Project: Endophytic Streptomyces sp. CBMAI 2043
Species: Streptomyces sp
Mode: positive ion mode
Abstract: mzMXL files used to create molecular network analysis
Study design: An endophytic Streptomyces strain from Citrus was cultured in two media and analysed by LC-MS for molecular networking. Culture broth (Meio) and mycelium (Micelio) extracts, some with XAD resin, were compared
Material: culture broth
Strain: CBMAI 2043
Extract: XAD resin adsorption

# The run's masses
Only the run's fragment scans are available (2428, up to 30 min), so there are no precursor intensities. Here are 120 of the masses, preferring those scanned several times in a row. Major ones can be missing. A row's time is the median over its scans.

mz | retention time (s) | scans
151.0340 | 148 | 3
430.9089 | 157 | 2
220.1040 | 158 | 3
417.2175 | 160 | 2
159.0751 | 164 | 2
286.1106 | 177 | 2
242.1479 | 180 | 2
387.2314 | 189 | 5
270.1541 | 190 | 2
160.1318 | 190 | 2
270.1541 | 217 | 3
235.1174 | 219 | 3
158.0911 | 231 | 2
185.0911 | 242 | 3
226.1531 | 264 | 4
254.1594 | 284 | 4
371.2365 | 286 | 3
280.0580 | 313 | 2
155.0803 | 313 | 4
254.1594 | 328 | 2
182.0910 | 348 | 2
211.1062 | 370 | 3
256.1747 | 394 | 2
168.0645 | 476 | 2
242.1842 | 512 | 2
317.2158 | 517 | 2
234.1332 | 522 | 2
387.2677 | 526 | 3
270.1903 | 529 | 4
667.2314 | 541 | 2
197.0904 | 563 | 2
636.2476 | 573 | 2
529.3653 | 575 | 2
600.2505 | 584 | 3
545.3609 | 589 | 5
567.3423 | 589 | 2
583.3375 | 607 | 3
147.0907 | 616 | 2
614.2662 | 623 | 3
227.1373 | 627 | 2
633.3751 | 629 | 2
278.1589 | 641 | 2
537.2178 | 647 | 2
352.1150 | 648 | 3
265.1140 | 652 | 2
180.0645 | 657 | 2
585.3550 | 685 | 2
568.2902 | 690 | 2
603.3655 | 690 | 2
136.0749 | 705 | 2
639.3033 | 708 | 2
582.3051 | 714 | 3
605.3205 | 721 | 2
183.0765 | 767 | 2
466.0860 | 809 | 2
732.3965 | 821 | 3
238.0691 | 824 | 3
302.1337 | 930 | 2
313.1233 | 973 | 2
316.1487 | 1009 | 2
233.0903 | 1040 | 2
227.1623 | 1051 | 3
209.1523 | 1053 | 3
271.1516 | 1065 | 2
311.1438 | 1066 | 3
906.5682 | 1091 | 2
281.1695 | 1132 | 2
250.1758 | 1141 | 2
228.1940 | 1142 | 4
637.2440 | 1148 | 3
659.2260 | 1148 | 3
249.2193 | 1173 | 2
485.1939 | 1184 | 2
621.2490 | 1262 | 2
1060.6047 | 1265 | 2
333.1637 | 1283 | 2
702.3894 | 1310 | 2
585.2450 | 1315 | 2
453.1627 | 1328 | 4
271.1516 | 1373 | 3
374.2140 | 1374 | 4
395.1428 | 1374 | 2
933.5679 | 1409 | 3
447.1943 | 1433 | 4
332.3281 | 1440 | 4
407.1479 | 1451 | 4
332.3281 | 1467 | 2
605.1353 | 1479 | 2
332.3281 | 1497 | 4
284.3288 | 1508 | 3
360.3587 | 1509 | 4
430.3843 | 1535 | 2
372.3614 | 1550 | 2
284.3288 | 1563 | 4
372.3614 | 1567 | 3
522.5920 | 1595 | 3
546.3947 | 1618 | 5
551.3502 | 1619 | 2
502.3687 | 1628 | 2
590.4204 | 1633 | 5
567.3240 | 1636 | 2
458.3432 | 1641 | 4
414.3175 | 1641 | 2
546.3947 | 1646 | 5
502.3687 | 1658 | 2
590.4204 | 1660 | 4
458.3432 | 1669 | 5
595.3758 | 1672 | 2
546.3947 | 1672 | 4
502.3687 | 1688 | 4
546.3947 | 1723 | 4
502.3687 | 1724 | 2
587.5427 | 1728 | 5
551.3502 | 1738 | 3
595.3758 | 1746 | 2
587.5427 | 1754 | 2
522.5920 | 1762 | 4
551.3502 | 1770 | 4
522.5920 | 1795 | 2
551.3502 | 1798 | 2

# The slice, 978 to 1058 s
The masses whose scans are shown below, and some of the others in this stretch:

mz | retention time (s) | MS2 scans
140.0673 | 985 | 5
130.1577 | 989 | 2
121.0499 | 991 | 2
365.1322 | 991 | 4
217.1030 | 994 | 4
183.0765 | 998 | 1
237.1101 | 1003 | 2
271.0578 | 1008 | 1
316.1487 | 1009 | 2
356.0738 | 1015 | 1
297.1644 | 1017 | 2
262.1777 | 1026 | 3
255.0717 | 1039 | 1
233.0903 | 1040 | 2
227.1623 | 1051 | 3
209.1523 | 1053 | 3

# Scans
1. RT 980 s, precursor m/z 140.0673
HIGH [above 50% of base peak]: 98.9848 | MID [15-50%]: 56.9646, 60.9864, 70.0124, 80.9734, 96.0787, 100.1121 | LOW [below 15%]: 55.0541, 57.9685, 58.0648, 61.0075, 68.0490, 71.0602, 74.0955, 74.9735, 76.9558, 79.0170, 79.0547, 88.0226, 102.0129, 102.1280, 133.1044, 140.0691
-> Tentative composition C5H11NNaO2+. This spectrum alone may not be enough to confirm it. Much of the strong signal is not assigned to this ion.

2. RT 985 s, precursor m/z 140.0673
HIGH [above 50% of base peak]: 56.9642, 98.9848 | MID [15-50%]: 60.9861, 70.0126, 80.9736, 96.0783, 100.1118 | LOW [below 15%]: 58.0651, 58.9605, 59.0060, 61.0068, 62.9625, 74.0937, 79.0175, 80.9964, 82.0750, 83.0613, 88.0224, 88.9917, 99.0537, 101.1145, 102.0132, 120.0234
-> Losses from the precursor: CO2 to 96.0783. By mass alone: 58.0651 C3H8N+.

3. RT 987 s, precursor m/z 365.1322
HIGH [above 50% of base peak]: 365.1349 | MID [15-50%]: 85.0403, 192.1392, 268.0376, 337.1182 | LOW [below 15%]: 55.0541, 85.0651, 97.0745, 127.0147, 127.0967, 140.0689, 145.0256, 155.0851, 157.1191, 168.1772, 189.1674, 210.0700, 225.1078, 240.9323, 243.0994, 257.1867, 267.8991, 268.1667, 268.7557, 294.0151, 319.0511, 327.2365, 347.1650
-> By mass alone: 155.0851 C12H11+, 85.0651 C5H9O+, 85.0403 C3H5N2O+, 55.0541 C4H7+.

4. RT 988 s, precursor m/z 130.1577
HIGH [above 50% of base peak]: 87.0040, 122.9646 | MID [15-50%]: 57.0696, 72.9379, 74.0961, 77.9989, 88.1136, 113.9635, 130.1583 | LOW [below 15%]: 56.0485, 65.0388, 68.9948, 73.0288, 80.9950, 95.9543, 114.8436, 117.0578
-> Tentative composition C8H20N+. Much of the strong signal is not assigned to this ion.

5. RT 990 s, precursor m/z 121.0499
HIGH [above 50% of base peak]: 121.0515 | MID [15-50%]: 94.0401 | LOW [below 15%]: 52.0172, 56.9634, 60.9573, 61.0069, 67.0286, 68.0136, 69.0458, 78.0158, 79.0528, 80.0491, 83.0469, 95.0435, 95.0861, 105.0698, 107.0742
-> C5H5N4+; most likely C5H4N4 as [M+H]+. No structure assigned. This scan alone may not settle the call. Confidence 0.93.
Chance of each structure for C5H4N4 [M+H]+:
  Purine, c1ncc2nc[nH]c2n1 0.34
  1H-pyrrolo[2,3-d]imidazol-5-imine, N=C1C=c2[nH]cnc2=N1 0.05
  2-(1H-azirin-2-yl)-1,3,5-triazine, C1=C(c2ncncn2)N1 0.04
  2,4,7,8-tetrazabicyclo[4.2.1]nona-1(8),2,4,6(9)-tetraene, C1=NC=Nc2cc1[nH]n2 0.03
  none of these 0.54
Annotated peaks:
  121.0515 C5H5N4+ precursor
  94.0401 C4H4N3+ (loss of HCN)
  67.0286 C3H3N2+ (loss of C2H2N2)

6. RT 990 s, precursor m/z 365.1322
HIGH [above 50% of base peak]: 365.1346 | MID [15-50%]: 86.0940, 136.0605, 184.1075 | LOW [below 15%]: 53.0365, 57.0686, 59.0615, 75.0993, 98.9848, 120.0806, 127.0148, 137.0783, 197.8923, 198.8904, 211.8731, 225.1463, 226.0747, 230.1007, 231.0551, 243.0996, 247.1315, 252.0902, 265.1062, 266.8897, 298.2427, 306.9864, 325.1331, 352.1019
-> By mass alone: 120.0806 C8H10N+.

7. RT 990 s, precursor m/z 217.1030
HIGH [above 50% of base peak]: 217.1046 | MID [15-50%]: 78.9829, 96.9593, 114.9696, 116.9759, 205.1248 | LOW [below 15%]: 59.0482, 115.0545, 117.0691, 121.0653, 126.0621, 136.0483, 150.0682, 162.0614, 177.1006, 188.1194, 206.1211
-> By mass alone: 117.0691 C9H9+, 115.0545 C9H7+.

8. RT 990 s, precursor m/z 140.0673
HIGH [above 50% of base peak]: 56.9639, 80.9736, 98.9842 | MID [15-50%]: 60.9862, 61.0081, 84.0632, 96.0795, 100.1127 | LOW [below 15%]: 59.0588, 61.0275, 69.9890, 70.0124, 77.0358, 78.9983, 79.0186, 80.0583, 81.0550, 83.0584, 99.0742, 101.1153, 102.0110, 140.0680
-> Losses from the precursor: CO2 to 96.0795.

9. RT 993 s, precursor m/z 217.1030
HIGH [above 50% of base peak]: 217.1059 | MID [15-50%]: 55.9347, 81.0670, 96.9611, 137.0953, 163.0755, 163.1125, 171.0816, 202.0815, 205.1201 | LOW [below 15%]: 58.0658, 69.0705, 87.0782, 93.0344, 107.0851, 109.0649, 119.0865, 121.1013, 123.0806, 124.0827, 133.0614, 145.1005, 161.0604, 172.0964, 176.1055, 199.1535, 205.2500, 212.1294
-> By mass alone: 145.1005 C11H13+, 107.0851 C8H11+, 69.0705 C5H9+, 58.0658 C3H8N+.

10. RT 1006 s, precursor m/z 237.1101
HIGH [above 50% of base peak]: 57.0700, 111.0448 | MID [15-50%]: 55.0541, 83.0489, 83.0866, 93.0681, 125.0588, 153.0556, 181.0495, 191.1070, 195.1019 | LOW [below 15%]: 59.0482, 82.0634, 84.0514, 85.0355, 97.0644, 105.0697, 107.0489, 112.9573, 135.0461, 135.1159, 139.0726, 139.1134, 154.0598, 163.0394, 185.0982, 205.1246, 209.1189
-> The ion is C13H17O4+. Confidence 0.99.
Annotated peaks:
  195.1019 C11H15O3+ (loss of C2H2O)
  191.1070 C12H15O2+ (loss of CH2O2)
  181.0495 C9H9O4+ (loss of C4H8)
  163.0394 C9H7O3+ (loss of C4H10O)
  153.0556 C8H9O3+ (loss of C5H8O)
  125.0588 C7H9O2+ (loss of C6H8O2)
  111.0448 C6H7O2+ (loss of C7H10O2)
  107.0489 C7H7O+ (loss of C6H10O3)
  105.0697 C8H9+ (loss of C5H8O4)
  97.0644 C6H9O+ (loss of C7H8O3)
  83.0866 C6H11+ (loss of C7H6O4)
  83.0489 C5H7O+ (loss of C8H10O3)
  57.0700 C4H9+ (loss of C9H8O4)
  55.0541 C4H7+ (loss of C9H10O4)

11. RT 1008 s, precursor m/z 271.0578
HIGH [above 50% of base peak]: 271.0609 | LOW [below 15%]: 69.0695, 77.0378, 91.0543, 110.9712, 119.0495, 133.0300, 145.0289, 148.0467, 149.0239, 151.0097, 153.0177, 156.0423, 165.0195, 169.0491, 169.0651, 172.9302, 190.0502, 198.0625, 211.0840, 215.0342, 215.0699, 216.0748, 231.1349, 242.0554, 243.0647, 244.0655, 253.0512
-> Level 3: C15H10O5 | [M+H]+ | Genistein or isomer | O=c1c(-c2ccc(O)cc2)coc2cc(O)cc(O)c12 The isomer Apigenin (O=c1cc(-c2ccc(O)cc2)oc2cc(O)cc(O)c12) fits about as well.
Annotated peaks:
  271.0609 C15H11O5+ precursor
  243.0647 C14H11O4+ (loss of CO)
  215.0699 C13H11O3+ (loss of C2O2)
  169.0651 C12H9O+ (loss of C3H2O4)
  153.0177 C7H5O4+ (loss of C8H6O)
  149.0239 C8H5O3+ (loss of C7H6O2)
  145.0289 C9H5O2+ (loss of C6H6O3)
  119.0495 C8H7O+ (loss of C7H4O4)
  91.0543 C7H7+ (loss of C8H4O5)

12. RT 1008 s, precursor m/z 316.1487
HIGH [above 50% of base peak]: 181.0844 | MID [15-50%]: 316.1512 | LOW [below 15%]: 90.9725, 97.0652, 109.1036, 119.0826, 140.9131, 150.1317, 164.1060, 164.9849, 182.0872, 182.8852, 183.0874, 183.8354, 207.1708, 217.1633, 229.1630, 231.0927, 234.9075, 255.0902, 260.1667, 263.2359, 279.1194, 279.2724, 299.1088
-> Tentative composition C16H23NNaO4+. Confidence 0.58.
Annotated peaks:
  316.1512 C16H23NNaO4+ precursor
  181.0844 C8H14NaO3+ (loss of C8H9NO)

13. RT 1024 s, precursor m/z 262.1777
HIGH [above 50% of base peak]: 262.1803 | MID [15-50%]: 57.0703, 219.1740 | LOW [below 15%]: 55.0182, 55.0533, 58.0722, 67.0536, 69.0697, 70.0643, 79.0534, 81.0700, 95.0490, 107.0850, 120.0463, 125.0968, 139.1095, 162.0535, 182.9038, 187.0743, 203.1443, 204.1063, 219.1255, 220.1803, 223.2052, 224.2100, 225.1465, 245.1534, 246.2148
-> The ion is C16H24NO2+. Confidence 0.97.
Annotated peaks:
  262.1803 C16H24NO2+ precursor
  245.1534 C16H21O2+ (loss of NH3)
  219.1740 C15H23O+ (loss of HNCO)
  219.1255 C13H17NO2+•
  125.0968 C8H13O+ (loss of C8H11NO)
  107.0850 C8H11+ (loss of C8H13NO2)
  95.0490 C6H7O+ (loss of C10H17NO)
  81.0700 C6H9+ (loss of C10H15NO2)
  79.0534 C6H7+ (loss of C10H17NO2)
  70.0643 C4H8N+ (loss of C12H16O2)
  69.0697 C5H9+ (loss of C11H15NO2)
  67.0536 C5H7+ (loss of C11H17NO2)
  57.0703 C4H9+
  55.0533 C4H7+
  55.0182 C3H3O+

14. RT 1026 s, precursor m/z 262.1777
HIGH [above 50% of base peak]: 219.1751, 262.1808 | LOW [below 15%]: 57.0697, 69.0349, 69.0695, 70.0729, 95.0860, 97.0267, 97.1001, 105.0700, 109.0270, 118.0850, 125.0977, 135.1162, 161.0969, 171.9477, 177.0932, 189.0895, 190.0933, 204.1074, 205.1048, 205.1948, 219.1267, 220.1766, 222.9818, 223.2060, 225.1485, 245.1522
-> The ion is C16H24NO2+. Confidence 0.98.
Annotated peaks:
  262.1808 C16H24NO2+ precursor
  219.1751 C15H23O+ (loss of HNCO)
  135.1162 C10H15+ (loss of C6H9NO2)
  105.0700 C8H9+ (loss of C8H15NO2)
  69.0695 C5H9+ (loss of C11H15NO2)
  57.0697 C4H9+

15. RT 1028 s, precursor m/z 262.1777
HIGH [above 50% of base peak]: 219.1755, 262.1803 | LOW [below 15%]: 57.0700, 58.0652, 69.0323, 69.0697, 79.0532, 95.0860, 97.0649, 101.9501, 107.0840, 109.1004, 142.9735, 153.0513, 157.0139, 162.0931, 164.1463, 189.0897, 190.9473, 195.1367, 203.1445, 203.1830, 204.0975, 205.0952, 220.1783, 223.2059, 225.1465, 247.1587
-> The ion is C16H24NO2+. Confidence 0.98.
Annotated peaks:
  262.1803 C16H24NO2+ precursor
  219.1755 C15H23O+ (loss of HNCO)
  109.1004 C8H13+ (loss of C8H11NO2)
  69.0697 C5H9+ (loss of C11H15NO2)
  58.0652 C3H8N+
  57.0700 C4H9+

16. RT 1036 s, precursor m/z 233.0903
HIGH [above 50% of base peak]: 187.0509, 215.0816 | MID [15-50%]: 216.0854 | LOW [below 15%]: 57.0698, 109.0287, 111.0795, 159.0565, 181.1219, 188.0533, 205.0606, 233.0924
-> Putatively nalidixic acid (C12H12N2O3, [M+H]+): CCn1cc(C(=O)O)c(=O)c2ccc(C)nc21.
Annotated peaks:
  233.0924 C12H13N2O3+ precursor
  215.0816 C12H11N2O2+ (loss of H2O)
  205.0606 C10H9N2O3+ (loss of C2H4)
  187.0509 C10H7N2O2+ (loss of C2H6O)

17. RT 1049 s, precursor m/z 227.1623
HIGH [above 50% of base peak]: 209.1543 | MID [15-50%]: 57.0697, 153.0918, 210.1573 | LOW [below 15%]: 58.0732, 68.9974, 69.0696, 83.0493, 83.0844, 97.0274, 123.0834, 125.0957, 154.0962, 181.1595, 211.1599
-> The ion is C13H23O3+. Confidence 1.00.
Annotated peaks:
  209.1543 C13H21O2+ (loss of H2O)
  153.0918 C9H13O2+ (loss of C4H10O)
  125.0957 C8H13O+ (loss of C5H10O2)
  69.0696 C5H9+ (loss of C8H14O3)
  57.0697 C4H9+ (loss of C9H14O3)

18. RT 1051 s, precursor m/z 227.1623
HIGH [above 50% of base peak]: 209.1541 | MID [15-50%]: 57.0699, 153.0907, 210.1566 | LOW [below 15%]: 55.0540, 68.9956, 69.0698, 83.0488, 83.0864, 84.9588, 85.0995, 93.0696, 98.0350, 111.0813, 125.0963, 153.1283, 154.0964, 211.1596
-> The ion is C13H23O3+. Confidence 1.00.
Annotated peaks:
  209.1541 C13H21O2+ (loss of H2O)
  153.0907 C9H13O2+ (loss of C4H10O)
  125.0963 C8H13O+ (loss of C5H10O2)
  83.0864 C6H11+ (loss of C7H12O3)
  57.0699 C4H9+ (loss of C9H14O3)
  55.0540 C4H7+ (loss of C9H16O3)

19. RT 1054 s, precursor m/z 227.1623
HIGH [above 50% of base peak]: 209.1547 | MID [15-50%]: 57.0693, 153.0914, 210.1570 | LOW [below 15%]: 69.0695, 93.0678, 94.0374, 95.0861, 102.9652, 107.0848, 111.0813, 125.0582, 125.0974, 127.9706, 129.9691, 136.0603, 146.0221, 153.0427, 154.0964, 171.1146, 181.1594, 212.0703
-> C13H23O3+; most likely C13H22O3 as [M+H]+. No structure assigned. Confidence 0.95.
Annotated peaks:
  209.1547 C13H21O2+ (loss of H2O)
  181.1594 C12H21O+ (loss of CH2O2)
  153.0914 C9H13O2+ (loss of C4H10O)
  69.0695 C5H9+ (loss of C8H14O3)
  57.0693 C4H9+ (loss of C9H14O3)

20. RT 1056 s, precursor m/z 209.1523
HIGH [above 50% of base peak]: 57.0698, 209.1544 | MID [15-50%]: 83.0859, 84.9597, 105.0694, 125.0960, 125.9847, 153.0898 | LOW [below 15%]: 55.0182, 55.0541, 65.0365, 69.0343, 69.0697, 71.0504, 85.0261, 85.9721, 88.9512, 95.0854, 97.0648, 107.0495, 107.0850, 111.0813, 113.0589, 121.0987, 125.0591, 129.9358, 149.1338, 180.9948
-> The ion is C13H21O2+. Confidence 0.96.
Annotated peaks:
  209.1544 C13H21O2+ precursor
  125.0960 C8H13O+ (loss of C5H8O)
  125.0591 C7H9O2+ (loss of C6H12)
  113.0589 C6H9O2+ (loss of C7H12)
  111.0813 C7H11O+ (loss of C6H10O)
  107.0850 C8H11+ (loss of C5H10O2)
  107.0495 C7H7O+ (loss of C6H14O)
  105.0694 C8H9+ (loss of C5H12O2)
  97.0648 C6H9O+ (loss of C7H12O)
  95.0854 C7H11+ (loss of C6H10O2)
  83.0859 C6H11+ (loss of C7H10O2)
  69.0697 C5H9+ (loss of C8H12O2)
  69.0343 C4H5O+ (loss of C9H16O)
  57.0698 C4H9+ (loss of C9H12O2)
  55.0541 C4H7+ (loss of C9H14O2)
  55.0182 C3H3O+ (loss of C10H18O)

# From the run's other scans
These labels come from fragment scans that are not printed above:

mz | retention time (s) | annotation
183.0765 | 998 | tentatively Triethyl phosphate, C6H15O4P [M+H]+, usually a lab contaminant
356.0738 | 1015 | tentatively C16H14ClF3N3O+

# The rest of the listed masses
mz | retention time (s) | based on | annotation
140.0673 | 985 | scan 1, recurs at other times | tentatively C5H11NNaO2+ (the spectrum may be mixed) (perhaps background, or a peak's tail)
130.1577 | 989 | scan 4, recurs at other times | tentatively C8H20N+ (the spectrum may be mixed) (perhaps background, or a peak's tail)
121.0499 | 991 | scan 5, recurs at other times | probably C5H4N4 [M+H]+ (perhaps background, or a peak's tail)
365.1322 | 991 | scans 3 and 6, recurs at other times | unassigned (perhaps background, or a peak's tail)
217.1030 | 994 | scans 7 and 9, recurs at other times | unassigned (perhaps background, or a peak's tail)
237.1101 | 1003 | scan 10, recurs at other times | C13H17O4+ (perhaps background, or a peak's tail)
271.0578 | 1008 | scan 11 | tentatively Genistein or an isomer, C15H10O5 [M+H]+
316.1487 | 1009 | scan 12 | tentatively C16H23NNaO4+
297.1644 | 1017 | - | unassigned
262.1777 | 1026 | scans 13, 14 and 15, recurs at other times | C16H24NO2+ (perhaps background, or a peak's tail)
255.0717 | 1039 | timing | probably [M+Na]+ of the molecule that gives 233.0903 (putatively nalidixic acid)
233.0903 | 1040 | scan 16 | putatively nalidixic acid, C12H12N2O3 [M+H]+
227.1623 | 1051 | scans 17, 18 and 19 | probably C13H22O3 [M+H]+
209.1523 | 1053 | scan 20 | C13H21O2+

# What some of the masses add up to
- At 1040 s, 2 masses probably come from one molecule, putatively nalidixic acid (C12H12N2O3): 233.0903 [M+H]+ and 255.0717 [M+Na]+.